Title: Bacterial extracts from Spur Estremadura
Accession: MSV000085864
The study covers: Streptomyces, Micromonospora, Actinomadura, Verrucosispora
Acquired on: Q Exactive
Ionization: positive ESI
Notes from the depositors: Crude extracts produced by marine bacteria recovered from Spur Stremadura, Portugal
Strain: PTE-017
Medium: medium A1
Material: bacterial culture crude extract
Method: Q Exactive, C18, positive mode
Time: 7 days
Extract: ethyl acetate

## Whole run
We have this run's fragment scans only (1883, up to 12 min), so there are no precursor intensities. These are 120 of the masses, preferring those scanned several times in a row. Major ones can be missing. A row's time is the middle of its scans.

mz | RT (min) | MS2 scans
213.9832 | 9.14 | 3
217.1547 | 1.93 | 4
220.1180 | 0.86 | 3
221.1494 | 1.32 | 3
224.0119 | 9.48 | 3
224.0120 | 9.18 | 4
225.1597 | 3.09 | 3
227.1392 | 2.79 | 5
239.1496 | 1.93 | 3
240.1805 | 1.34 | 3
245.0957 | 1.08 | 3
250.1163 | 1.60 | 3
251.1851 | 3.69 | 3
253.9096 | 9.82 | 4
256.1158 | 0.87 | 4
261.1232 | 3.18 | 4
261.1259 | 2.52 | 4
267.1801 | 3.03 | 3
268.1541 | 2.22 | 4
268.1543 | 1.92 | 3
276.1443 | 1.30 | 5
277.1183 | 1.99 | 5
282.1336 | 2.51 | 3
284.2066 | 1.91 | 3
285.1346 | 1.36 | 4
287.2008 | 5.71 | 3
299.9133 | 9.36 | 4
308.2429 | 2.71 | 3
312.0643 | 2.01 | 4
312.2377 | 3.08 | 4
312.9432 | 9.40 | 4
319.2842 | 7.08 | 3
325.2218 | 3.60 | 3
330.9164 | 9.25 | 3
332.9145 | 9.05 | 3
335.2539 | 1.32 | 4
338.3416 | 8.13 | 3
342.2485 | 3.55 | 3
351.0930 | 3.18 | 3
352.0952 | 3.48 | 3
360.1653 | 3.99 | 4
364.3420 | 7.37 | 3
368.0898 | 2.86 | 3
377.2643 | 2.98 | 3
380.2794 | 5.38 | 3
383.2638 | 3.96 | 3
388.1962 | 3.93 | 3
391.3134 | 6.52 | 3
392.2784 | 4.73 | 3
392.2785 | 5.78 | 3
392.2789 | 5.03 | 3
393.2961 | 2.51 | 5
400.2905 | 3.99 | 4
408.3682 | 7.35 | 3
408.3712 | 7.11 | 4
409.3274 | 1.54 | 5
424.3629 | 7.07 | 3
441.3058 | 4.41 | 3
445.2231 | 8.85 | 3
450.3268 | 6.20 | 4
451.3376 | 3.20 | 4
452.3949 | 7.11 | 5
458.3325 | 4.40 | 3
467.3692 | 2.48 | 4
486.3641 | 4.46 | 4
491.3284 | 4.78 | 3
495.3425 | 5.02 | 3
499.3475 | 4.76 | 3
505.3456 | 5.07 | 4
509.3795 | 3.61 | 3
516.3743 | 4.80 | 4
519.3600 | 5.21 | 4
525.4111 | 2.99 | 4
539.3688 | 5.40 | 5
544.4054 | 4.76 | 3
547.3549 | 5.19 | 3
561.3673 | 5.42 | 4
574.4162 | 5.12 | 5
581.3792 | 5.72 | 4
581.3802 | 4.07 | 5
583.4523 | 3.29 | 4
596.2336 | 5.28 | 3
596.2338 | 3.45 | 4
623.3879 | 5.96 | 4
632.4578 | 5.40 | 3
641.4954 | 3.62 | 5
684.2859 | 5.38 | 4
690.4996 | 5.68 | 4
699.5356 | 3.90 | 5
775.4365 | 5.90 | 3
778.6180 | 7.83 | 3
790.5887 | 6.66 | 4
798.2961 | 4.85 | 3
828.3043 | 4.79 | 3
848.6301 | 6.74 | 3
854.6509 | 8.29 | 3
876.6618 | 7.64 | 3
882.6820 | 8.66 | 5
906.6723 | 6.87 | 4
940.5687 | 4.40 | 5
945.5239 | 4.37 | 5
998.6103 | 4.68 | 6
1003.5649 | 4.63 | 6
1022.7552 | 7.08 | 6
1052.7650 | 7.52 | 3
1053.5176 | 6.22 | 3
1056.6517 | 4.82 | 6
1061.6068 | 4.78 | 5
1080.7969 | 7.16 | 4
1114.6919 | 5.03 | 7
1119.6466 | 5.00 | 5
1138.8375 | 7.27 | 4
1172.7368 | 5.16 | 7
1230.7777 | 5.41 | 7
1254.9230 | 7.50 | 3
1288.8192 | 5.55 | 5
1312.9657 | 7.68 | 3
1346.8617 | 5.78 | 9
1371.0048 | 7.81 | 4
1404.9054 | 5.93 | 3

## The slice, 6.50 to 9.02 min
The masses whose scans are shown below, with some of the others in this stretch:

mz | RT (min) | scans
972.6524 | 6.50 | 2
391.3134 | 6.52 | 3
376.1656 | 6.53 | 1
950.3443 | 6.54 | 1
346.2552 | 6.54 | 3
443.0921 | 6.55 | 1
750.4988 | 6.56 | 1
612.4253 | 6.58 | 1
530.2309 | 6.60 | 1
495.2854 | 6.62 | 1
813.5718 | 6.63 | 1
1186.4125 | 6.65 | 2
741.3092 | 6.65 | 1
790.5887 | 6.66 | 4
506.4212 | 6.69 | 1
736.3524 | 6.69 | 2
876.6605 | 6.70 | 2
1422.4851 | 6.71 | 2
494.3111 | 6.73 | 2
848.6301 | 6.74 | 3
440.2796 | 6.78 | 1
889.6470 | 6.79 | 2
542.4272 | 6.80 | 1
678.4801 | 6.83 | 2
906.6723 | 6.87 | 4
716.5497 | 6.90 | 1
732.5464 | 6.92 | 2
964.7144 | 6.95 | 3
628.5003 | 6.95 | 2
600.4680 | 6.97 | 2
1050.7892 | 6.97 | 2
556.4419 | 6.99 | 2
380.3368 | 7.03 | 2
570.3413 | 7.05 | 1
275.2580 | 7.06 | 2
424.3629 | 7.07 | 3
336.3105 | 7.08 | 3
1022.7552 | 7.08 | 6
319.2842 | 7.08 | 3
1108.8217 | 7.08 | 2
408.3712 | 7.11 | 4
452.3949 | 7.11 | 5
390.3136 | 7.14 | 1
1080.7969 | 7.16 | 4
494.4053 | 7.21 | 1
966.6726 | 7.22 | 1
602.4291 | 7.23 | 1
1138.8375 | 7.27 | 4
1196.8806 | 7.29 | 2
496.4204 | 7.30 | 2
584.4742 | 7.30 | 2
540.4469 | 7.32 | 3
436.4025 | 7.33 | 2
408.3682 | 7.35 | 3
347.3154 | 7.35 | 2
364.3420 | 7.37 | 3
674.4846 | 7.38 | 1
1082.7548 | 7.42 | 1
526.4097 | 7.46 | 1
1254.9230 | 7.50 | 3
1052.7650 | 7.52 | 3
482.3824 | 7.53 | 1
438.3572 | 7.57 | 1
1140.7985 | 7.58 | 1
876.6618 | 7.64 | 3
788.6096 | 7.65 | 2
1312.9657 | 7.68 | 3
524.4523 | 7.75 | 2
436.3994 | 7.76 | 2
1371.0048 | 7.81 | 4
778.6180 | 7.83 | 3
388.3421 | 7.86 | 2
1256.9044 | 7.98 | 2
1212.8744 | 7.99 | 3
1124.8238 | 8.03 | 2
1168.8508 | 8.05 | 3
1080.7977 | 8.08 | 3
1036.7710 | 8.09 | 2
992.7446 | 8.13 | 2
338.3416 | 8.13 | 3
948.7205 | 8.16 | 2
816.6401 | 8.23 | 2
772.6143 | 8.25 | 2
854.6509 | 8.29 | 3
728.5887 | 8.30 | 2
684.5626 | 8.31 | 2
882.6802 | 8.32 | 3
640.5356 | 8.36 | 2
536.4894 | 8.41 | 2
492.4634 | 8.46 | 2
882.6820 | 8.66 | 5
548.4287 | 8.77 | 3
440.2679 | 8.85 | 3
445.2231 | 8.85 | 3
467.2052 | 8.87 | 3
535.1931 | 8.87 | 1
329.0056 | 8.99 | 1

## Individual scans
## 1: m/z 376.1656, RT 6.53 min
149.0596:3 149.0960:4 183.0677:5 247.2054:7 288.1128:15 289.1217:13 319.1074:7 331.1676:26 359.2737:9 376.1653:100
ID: Likely formula C22H21N3O3 ([M+H]+, ion C22H22N3O3+).
Peaks:
- 149.0596 C9H9O2+
- 149.0960 C10H13O+
- 183.0677 C12H9NO+•
- 288.1128 C18H14N3O+ (C4H8O2 lost)
- 289.1217 C20H17O2+ (C2H5N3O lost)
- 319.1074 C19H15N2O3+ (C3H7N lost)
- 331.1676 C21H21N3O+•
- 376.1653 C22H22N3O3+ precursor

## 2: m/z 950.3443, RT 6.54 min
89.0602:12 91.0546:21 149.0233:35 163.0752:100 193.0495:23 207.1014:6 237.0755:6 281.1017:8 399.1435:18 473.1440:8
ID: By mass alone: 91.0546 C7H7+, 89.0602 C4H9O2+.

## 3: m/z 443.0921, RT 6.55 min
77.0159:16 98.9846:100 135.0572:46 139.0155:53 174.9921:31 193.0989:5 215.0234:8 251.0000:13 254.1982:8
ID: Ranked ion formulas (unconfirmed): C13H25NaO13P+, score 0.08.

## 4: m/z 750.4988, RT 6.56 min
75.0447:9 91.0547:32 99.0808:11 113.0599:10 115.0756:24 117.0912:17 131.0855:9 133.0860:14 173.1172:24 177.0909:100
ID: Ranked ion formulas (unconfirmed): C38H72NO13+, score 0.45. By mass alone: 133.0860 C6H13O3+, 131.0855 C10H11+, 117.0912 C6H13O2+, 115.0756 C6H11O2+, 113.0599 C6H9O2+, 99.0808 C6H11O+, 91.0547 C7H7+, 75.0447 C3H7O2+.

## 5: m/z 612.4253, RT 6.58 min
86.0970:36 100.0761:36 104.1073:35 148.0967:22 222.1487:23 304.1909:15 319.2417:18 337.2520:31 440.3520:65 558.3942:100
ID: Ion formula C37H58NO6+; adduct and structure open. Likely class: Steroids and steroid derivatives.
Peaks:
- 86.0970 C5H12N+
- 100.0761 C5H10NO+
- 104.1073 C5H14NO+
- 148.0967 C6H14NO3+
- 222.1487 C13H20NO2+
- 304.1909 C18H26NO3+
- 319.2417 C24H31+
- 337.2520 C24H33O+
- 440.3520 C29H46NO2+
- 558.3942 C37H52NO3+ (3 H2O lost)

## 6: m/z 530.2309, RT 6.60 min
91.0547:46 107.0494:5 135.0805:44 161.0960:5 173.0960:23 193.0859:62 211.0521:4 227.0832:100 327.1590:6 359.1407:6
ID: Ranked ion formulas (unconfirmed): C28H37NO7P+, score 0.30. By mass alone: 135.0805 C9H11O+, 107.0494 C7H7O+, 91.0547 C7H7+.

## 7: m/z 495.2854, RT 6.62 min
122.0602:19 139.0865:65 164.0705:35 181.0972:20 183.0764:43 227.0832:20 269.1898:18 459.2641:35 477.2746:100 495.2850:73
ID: Likely formula C29H38N2O5 ([M+H]+, ion C29H39N2O5+).
Ranked candidates for C29H38N2O5 [M+H]+:
- CCC1C(C)CC2C3CC4=CCC(=O)c5c(O)[nH]c(c5O)CCCNC(=O)C=CCC4C3C3OC3C12 0.11
- other 0.89
Peaks:
- 122.0602 C7H8NO+
- 139.0865 C7H11N2O+
- 164.0705 C9H10NO2+
- 181.0972 C9H13N2O2+
- 183.0764 C8H11N2O3+
- 269.1898 C19H25O+
- 459.2641 C29H35N2O3+ (2 H2O lost)
- 477.2746 C29H37N2O4+ (H2O lost)
- 495.2850 C29H39N2O5+ precursor

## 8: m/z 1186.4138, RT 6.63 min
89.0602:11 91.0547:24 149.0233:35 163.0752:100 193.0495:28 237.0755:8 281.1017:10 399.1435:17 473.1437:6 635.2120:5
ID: By mass alone: 91.0547 C7H7+, 89.0602 C4H9O2+.

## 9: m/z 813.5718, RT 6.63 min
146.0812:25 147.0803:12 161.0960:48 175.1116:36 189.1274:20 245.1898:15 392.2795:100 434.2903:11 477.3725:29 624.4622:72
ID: By mass alone: 146.0812 C6H12NO3+.

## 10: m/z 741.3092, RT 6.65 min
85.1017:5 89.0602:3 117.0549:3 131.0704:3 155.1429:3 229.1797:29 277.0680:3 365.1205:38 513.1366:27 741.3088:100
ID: Likely formula C37H50O14 ([M+Na]+, ion C37H50NaO14+).
Peaks:
- 85.1017 C6H13+
- 89.0602 C4H9O2+
- 117.0549 C5H9O3+
- 131.0704 C6H11O3+
- 155.1429 C10H19O+
- 229.1797 C13H25O3+
- 277.0680 C12H14NaO6+
- 365.1205 C16H22NaO8+
- 741.3088 C37H50NaO14+ precursor

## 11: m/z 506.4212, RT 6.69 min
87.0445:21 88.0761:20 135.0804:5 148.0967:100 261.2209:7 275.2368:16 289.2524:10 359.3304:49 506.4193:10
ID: Formula only (level 4): ion C31H56NO4+; adduct uncertain.
Peaks:
- 87.0445 C4H7O2+
- 88.0761 C4H10NO+
- 135.0804 C9H11O+
- 148.0967 C6H14NO3+
- 261.2209 C18H29O+
- 275.2368 C19H31O+
- 289.2524 C20H33O+
- 359.3304 C25H43O+
- 506.4193 C31H56NO4+ precursor

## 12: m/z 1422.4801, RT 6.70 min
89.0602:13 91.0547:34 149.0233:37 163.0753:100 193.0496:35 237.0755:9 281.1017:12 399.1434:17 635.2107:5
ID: By mass alone: 91.0547 C7H7+, 89.0602 C4H9O2+.

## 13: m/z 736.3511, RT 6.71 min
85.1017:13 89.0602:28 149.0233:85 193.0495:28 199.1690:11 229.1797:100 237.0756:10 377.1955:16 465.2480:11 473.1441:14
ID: Comes out with scan 10, and together they fit one molecule, C37H50O14, as [M+Na]+ there and [M+NH4]+ here. Going by this scan only: By mass alone: 89.0602 C4H9O2+, 85.1017 C6H13+.

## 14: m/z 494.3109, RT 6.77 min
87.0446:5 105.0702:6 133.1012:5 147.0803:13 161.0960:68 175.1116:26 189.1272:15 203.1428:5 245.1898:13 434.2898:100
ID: Ion formula C27H44NO7+; adduct and structure open.
Peaks:
- 87.0446 C4H7O2+
- 105.0702 C8H9+
- 133.1012 C10H13+
- 147.0803 C10H11O+
- 161.0960 C11H13O+
- 175.1116 C12H15O+
- 189.1272 C13H17O+
- 203.1428 C14H19O+
- 245.1898 C17H25O+
- 434.2898 C25H40NO5+ (C2H4O2 lost)

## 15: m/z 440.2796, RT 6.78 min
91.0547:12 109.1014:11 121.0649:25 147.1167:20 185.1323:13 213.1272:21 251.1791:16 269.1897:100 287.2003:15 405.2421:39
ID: Ion formula probably C27H38NO4+.
Peaks:
- 91.0547 C7H7+
- 109.1014 C8H13+
- 121.0649 C8H9O+
- 147.1167 C11H15+
- 185.1323 C14H17+
- 213.1272 C15H17O+
- 251.1791 C19H23+
- 269.1897 C19H25O+
- 287.2003 C19H27O2+
- 405.2421 C27H33O3+ (H2O + NH3 lost)

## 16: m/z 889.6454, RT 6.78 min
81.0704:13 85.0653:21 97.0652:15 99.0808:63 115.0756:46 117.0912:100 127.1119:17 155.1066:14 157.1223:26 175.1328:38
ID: Ion formula C45H93O16+; adduct and structure open.
Peaks:
- 81.0704 C6H9+
- 85.0653 C5H9O+
- 97.0652 C6H9O+
- 99.0808 C6H11O+
- 115.0756 C6H11O2+
- 117.0912 C6H13O2+
- 127.1119 C8H15O+
- 155.1066 C9H15O2+
- 157.1223 C9H17O2+
- 175.1328 C9H19O3+

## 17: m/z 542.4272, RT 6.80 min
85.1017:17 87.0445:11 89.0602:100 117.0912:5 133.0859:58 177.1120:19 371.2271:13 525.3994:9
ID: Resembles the [M+NH4]+ spectrum of Polidocanol (CCCCCCCCCCCCOCCOCCOCCOCCOCCOCCOCCOCCOCCO, m/z 600.4681); the precursor differs by -C3H6O. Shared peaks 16, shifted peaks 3. Likely C27H56O9, observed as [M+NH4]+. Treat the relationship as a lead only.
Peaks:
- 85.1017 C6H13+
- 87.0445 C4H7O2+
- 89.0602 C4H9O2+
- 117.0912 C6H13O2+
- 133.0859 C6H13O3+
- 177.1120 C8H17O4+
- 371.2271 C16H35O9+
- 525.3994 C27H57O9+ (NH3 lost)

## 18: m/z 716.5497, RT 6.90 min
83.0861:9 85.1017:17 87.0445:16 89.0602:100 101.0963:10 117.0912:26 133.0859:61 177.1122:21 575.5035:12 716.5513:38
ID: [M+NH4]+ of C36H74O12; a weak lead is CCCCCCCCCCCCCCOCCOCCOCCOCCOCCOCCOCCOCCOCCOCCOCCO or something close to it.
Peaks:
- 83.0861 C6H11+
- 85.1017 C6H13+
- 87.0445 C4H7O2+
- 89.0602 C4H9O2+
- 101.0963 C6H13O+
- 117.0912 C6H13O2+
- 133.0859 C6H13O3+
- 177.1122 C8H17O4+
- 716.5513 C36H78NO12+ precursor

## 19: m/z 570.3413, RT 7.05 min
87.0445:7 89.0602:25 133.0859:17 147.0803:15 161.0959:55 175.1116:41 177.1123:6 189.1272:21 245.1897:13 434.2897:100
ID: Ranked ion formulas (unconfirmed): C33H48NO7+, score 0.54. Under C33H48NO7+: assigned product ions: 434.2897 C25H40NO5+, 245.1897 C17H25O+, 189.1272 C13H17O+, 175.1116 C12H15O+, 161.0959 C11H13O+, 147.0803 C10H11O+, 87.0445 C4H7O2+.

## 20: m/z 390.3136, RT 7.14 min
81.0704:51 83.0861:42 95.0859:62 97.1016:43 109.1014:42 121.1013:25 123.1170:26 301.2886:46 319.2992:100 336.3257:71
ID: By mass alone: 123.1170 C9H15+, 121.1013 C9H13+, 109.1014 C8H13+, 97.1016 C7H13+, 95.0859 C7H11+, 83.0861 C6H11+, 81.0704 C6H9+.

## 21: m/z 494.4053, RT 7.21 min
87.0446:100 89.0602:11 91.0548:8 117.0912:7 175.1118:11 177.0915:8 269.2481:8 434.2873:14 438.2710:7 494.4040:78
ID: Likely formula C26H52O7 ([M+NH4]+, ion C26H56NO7+). This scan alone may not settle the call.
Peaks:
- 87.0446 C4H7O2+
- 91.0548 C7H7+
- 117.0912 C6H13O2+
- 175.1118 C12H15O+
- 177.0915 C11H13O2+
- 269.2481 C17H33O2+
- 494.4040 C26H56NO7+ precursor

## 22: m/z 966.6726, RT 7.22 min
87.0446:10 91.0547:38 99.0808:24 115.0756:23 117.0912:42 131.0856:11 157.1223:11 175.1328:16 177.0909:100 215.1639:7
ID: By mass alone: 157.1223 C9H17O2+, 131.0856 C10H11+, 117.0912 C6H13O2+, 115.0756 C6H11O2+, 99.0808 C6H11O+, 91.0547 C7H7+, 87.0446 C4H7O2+.

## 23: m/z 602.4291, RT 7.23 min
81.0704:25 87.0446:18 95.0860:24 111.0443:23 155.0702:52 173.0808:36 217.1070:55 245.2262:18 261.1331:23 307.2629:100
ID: Likely formula C32H56O9 ([M+NH4]+, ion C32H60NO9+).
Peaks:
- 81.0704 C6H9+
- 87.0446 C4H7O2+
- 95.0860 C7H11+
- 111.0443 C6H7O2+
- 155.0702 C8H11O3+
- 173.0808 C8H13O4+
- 217.1070 C10H17O5+
- 245.2262 C18H29+
- 261.1331 C12H21O6+
- 307.2629 C20H35O2+

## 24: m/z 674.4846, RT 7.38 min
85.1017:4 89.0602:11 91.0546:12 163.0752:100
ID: Ranked ion formulas (unconfirmed): C36H68NO10+, score 0.81. Under C36H68NO10+: assigned ions: 163.0752 C10H11O2+, 91.0546 C7H7+, 85.1017 C6H13+.

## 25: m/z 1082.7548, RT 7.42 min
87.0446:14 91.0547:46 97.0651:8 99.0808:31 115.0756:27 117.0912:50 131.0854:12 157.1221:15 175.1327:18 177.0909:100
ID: By mass alone: 131.0854 C10H11+, 117.0912 C6H13O2+, 115.0756 C6H11O2+, 99.0808 C6H11O+, 97.0651 C6H9O+, 91.0547 C7H7+, 87.0446 C4H7O2+.

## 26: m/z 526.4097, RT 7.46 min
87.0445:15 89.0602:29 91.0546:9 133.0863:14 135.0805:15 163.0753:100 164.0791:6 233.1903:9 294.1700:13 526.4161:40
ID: Ion formula probably C30H56NO6+.
Peaks:
- 87.0445 C4H7O2+
- 91.0546 C7H7+
- 135.0805 C9H11O+
- 163.0753 C10H11O2+
- 233.1903 C16H25O+
- 526.4161 C30H56NO6+ precursor

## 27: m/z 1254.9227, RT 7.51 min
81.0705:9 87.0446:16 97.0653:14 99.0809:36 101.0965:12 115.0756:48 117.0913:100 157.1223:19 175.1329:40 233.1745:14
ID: Likely CC(O)COC(C)COC(C)COC(C)COC(C)COC(C)COC(C)COC(C)COC(C)COC(C)COC(C)COC(C)COC(C)COC(C)COC(C)COC(C)COC(C)COC(C)COC(C)COC(C)COC(C)CO (C63H128O22, [M+NH4]+).
Ranked candidates for C63H128O22 [M+NH4]+:
- CC(O)COC(C)COC(C)COC(C)COC(C)COC(C)COC(C)COC(C)COC(C)COC(C)COC(C)COC(C)COC(C)COC(C)COC(C)COC(C)COC(C)COC(C)COC(C)COC(C)COC(C)CO 0.75
- other 0.25
Peaks:
- 81.0705 C6H9+
- 87.0446 C4H7O2+
- 97.0653 C6H9O+
- 99.0809 C6H11O+
- 101.0965 C6H13O+
- 115.0756 C6H11O2+
- 117.0913 C6H13O2+
- 157.1223 C9H17O2+
- 175.1329 C9H19O3+
- 233.1745 C12H25O4+

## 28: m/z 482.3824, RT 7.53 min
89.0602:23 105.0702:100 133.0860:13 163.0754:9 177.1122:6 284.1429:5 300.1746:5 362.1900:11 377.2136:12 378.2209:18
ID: By mass alone: 133.0860 C6H13O3+, 105.0702 C8H9+, 89.0602 C4H9O2+.

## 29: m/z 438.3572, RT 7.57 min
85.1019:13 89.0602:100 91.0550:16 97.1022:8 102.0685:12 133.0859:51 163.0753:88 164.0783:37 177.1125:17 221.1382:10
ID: Ion formula probably C26H48NO4+.
Peaks:
- 85.1019 C6H13+
- 91.0550 C7H7+
- 97.1022 C7H13+
- 163.0753 C10H11O2+

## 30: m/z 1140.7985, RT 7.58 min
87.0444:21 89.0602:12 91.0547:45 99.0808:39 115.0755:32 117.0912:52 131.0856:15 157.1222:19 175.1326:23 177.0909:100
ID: By mass alone: 157.1222 C9H17O2+, 131.0856 C10H11+, 117.0912 C6H13O2+, 115.0755 C6H11O2+, 99.0808 C6H11O+, 91.0547 C7H7+, 89.0602 C4H9O2+, 87.0444 C4H7O2+.

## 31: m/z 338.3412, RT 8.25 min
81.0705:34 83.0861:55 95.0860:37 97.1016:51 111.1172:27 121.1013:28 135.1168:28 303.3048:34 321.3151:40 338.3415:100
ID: Likely formula C22H43NO ([M+H]+, ion C22H44NO+).
Peaks:
- 81.0705 C6H9+
- 83.0861 C6H11+
- 95.0860 C7H11+
- 97.1016 C7H13+
- 111.1172 C8H15+
- 121.1013 C9H13+
- 135.1168 C10H15+
- 303.3048 C22H39+ (H2O + NH3 lost)
- 321.3151 C22H41O+ (NH3 lost)
- 338.3415 C22H44NO+ precursor

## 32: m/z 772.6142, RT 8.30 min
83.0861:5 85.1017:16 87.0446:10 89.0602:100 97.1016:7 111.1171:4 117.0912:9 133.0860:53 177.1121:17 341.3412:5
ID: [M+NH4]+ of C40H82O12; probably CCCCCCCCCCCCCCCCCCOCCOCCOCCOCCOCCOCCOCCOCCOCCOCCOCCO or a near isomer.
Peaks:
- 83.0861 C6H11+
- 85.1017 C6H13+
- 87.0446 C4H7O2+
- 89.0602 C4H9O2+
- 97.1016 C7H13+
- 111.1171 C8H15+
- 117.0912 C6H13O2+
- 133.0860 C6H13O3+
- 177.1121 C8H17O4+
- 341.3412 C22H45O2+

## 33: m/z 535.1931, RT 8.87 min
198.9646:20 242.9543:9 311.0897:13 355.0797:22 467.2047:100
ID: Ranked ion formulas (unconfirmed): C23H36O12P+, score 0.36.

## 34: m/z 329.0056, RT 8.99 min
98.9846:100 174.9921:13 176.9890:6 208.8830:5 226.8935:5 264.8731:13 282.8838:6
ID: Likely inorganic or metal-containing ion.

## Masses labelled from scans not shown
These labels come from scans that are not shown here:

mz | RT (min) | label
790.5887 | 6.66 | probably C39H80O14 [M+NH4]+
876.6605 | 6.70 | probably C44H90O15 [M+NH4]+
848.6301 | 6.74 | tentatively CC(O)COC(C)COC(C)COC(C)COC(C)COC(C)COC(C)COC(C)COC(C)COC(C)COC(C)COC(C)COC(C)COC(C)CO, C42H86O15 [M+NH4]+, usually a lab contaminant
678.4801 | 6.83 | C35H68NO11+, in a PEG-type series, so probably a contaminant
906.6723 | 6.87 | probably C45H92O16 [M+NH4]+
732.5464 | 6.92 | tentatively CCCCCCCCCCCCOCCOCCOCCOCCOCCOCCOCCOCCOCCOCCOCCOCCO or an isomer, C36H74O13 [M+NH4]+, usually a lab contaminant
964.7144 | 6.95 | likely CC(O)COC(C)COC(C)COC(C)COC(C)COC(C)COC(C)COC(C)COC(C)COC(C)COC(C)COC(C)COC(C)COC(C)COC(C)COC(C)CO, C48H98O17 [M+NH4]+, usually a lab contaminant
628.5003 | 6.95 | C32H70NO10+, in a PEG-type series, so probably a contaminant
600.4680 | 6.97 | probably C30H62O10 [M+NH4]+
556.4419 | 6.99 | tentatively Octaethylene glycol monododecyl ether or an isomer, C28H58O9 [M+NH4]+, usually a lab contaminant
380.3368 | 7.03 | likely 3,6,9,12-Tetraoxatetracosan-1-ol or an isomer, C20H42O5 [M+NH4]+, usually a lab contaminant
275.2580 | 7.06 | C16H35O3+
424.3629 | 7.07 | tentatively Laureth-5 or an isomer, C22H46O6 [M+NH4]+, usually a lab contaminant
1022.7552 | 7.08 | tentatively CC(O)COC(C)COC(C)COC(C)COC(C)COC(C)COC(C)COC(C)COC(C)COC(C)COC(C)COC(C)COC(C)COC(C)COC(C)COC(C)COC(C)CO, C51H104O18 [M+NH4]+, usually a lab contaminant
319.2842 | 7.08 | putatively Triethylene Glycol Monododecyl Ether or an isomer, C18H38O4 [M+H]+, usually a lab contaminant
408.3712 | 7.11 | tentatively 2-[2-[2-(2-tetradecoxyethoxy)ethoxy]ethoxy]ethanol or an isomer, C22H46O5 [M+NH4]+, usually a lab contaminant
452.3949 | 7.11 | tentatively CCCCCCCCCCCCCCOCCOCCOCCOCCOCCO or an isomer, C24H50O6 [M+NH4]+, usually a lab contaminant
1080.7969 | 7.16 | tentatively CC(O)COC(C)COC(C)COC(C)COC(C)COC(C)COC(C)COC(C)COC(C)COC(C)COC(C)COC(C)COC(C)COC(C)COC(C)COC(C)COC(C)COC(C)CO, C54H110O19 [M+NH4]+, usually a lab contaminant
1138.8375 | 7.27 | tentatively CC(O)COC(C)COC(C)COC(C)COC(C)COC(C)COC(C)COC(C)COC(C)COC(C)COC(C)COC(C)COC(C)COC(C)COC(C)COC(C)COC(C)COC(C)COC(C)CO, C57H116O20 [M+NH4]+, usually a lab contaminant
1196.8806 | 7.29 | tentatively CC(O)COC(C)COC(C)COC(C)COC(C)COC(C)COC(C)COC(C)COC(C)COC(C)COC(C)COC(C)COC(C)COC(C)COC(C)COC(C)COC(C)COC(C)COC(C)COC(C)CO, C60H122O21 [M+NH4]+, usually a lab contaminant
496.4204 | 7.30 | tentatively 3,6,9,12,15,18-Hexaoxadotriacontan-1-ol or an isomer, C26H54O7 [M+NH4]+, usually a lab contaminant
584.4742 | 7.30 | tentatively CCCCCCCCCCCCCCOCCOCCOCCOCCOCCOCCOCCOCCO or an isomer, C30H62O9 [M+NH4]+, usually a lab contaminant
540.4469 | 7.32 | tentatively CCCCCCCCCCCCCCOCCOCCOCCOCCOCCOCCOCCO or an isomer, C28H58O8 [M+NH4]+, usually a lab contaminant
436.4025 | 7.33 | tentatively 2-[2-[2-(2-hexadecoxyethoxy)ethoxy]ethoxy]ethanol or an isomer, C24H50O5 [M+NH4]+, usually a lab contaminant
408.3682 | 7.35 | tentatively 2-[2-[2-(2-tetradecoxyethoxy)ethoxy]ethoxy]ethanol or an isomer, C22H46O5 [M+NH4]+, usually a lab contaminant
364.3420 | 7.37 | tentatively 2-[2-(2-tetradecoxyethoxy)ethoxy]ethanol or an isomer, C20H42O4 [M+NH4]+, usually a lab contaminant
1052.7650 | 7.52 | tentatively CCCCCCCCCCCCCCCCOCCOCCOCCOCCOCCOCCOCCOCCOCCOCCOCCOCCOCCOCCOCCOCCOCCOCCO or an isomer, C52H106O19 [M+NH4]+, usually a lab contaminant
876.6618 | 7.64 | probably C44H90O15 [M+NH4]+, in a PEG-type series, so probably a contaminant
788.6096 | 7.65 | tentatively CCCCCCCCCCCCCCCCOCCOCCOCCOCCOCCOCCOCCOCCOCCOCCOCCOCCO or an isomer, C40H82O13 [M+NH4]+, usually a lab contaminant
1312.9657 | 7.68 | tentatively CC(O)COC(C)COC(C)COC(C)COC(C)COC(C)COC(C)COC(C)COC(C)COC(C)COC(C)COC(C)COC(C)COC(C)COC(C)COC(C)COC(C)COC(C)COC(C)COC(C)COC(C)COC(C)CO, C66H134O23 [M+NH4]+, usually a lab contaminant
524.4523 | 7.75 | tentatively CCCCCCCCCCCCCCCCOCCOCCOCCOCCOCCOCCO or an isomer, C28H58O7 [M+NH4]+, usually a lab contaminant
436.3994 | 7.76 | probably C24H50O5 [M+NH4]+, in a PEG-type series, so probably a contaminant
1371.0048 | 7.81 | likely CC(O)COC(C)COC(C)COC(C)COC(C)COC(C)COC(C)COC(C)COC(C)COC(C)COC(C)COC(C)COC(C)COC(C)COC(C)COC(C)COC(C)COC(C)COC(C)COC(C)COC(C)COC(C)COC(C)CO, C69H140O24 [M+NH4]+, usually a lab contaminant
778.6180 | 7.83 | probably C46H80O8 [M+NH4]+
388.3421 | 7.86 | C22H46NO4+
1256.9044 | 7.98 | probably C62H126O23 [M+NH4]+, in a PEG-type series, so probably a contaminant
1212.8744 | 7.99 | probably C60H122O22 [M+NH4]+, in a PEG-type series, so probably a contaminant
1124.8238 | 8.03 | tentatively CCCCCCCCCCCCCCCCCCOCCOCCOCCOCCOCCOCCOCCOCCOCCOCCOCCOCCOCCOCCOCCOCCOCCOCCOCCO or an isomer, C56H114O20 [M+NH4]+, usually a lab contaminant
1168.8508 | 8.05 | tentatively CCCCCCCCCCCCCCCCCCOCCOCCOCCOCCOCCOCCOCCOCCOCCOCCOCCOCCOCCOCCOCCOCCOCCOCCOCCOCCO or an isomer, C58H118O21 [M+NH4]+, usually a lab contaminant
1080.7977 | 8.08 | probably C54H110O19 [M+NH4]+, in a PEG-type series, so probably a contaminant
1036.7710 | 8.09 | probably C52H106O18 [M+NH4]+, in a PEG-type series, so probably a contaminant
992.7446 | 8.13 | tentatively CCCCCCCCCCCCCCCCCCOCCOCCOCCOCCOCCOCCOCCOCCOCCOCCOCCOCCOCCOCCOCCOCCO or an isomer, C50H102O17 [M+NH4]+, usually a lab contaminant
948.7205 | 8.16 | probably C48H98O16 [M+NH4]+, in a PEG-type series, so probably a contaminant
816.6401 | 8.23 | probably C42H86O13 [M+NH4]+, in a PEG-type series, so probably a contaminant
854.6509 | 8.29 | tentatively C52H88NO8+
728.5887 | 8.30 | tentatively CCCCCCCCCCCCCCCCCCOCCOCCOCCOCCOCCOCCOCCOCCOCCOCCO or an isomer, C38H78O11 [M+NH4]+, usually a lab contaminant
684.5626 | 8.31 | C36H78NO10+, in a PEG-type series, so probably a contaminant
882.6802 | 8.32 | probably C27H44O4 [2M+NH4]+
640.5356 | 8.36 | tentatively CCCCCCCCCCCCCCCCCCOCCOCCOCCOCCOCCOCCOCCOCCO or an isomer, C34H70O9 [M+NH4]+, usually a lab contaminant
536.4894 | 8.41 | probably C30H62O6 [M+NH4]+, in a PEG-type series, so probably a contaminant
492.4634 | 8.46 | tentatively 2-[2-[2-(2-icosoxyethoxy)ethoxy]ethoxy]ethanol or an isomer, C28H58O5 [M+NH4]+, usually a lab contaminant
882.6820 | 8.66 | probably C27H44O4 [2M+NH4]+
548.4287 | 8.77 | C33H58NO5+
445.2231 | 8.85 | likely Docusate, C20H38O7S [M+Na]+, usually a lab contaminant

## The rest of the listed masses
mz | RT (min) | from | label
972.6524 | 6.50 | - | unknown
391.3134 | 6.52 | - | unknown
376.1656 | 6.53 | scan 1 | probably C22H21N3O3 [M+H]+
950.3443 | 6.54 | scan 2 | unknown
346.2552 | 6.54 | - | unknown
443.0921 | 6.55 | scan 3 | unknown
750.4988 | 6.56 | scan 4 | unknown
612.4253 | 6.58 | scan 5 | C37H58NO6+
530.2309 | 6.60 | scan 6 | unknown
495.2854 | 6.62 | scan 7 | probably C29H38N2O5 [M+H]+
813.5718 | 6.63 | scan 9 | unknown
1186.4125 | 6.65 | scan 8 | unknown
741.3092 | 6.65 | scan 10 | probably C37H50O14 [M+Na]+
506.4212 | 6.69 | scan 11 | C31H56NO4+
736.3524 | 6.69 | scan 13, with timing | probably [M+NH4]+ of the molecule that gives 741.3092 (C37H50O14)
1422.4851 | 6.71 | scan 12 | unknown
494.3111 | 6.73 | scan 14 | C27H44NO7+
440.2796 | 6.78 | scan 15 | tentatively C27H38NO4+
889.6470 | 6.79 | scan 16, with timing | probably [M+H]+ of the molecule that gives 906.6723 (C45H92O16)
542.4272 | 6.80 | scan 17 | probably C27H56O9 [M+NH4]+
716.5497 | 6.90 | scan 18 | tentatively CCCCCCCCCCCCCCOCCOCCOCCOCCOCCOCCOCCOCCOCCOCCOCCO or an isomer, C36H74O12 [M+NH4]+, usually a lab contaminant
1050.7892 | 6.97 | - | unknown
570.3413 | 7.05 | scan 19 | unknown
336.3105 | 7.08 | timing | probably [M+NH4]+ of the molecule that gives 319.2842 (putatively Triethylene Glycol Monododecyl Ether or an isomer), usually a lab contaminant
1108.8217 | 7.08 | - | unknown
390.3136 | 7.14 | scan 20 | unknown
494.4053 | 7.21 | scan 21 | probably C26H52O7 [M+NH4]+
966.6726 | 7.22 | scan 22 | unknown
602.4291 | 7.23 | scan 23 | probably C32H56O9 [M+NH4]+
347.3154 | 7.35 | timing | probably [M+H]+ of the molecule that gives 364.3420 (tentatively 2-[2-(2-tetradecoxyethoxy)ethoxy]ethanol or an isomer), usually a lab contaminant
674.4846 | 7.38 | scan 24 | unknown
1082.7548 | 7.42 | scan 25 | unknown
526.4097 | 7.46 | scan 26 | tentatively C30H56NO6+
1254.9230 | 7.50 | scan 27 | likely CC(O)COC(C)COC(C)COC(C)COC(C)COC(C)COC(C)COC(C)COC(C)COC(C)COC(C)COC(C)COC(C)COC(C)COC(C)COC(C)COC(C)COC(C)COC(C)COC(C)COC(C)CO, C63H128O22 [M+NH4]+, usually a lab contaminant
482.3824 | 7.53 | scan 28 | unknown
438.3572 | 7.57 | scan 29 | tentatively C26H48NO4+
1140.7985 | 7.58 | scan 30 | unknown
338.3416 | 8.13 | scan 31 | probably C22H43NO [M+H]+
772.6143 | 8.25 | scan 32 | likely CCCCCCCCCCCCCCCCCCOCCOCCOCCOCCOCCOCCOCCOCCOCCOCCOCCO or an isomer, C40H82O12 [M+NH4]+, usually a lab contaminant
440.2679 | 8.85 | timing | probably [M+NH4]+ of the molecule that gives 445.2231 (likely Docusate), usually a lab contaminant
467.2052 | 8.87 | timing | probably [M+2Na-H]+ of the molecule that gives 445.2231 (likely Docusate), usually a lab contaminant
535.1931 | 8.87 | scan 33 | unknown
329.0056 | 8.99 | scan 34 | probably an inorganic or metal-containing ion

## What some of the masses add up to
- At 6.65 min, 2 masses probably come from one molecule, C37H50O14: 741.3092 [M+Na]+ and 736.3524 [M+NH4]+.
- At 6.87 min, 2 masses probably come from one molecule, C45H92O16: 906.6723 [M+NH4]+ and 889.6470 [M+H]+.
- At 7.08 min, 2 masses probably come from one molecule, putatively Triethylene Glycol Monododecyl Ether or an isomer (C18H38O4), usually a lab contaminant: 319.2842 [M+H]+ and 336.3105 [M+NH4]+.
- At 7.37 min, 2 masses probably come from one molecule, tentatively 2-[2-(2-tetradecoxyethoxy)ethoxy]ethanol or an isomer (C20H42O4), usually a lab contaminant: 364.3420 [M+NH4]+ and 347.3154 [M+H]+.
- At 8.85 min, 3 masses probably come from one molecule, likely Docusate (C20H38O7S), usually a lab contaminant: 445.2231 [M+Na]+, 440.2679 [M+NH4]+ and 467.2052 [M+2Na-H]+.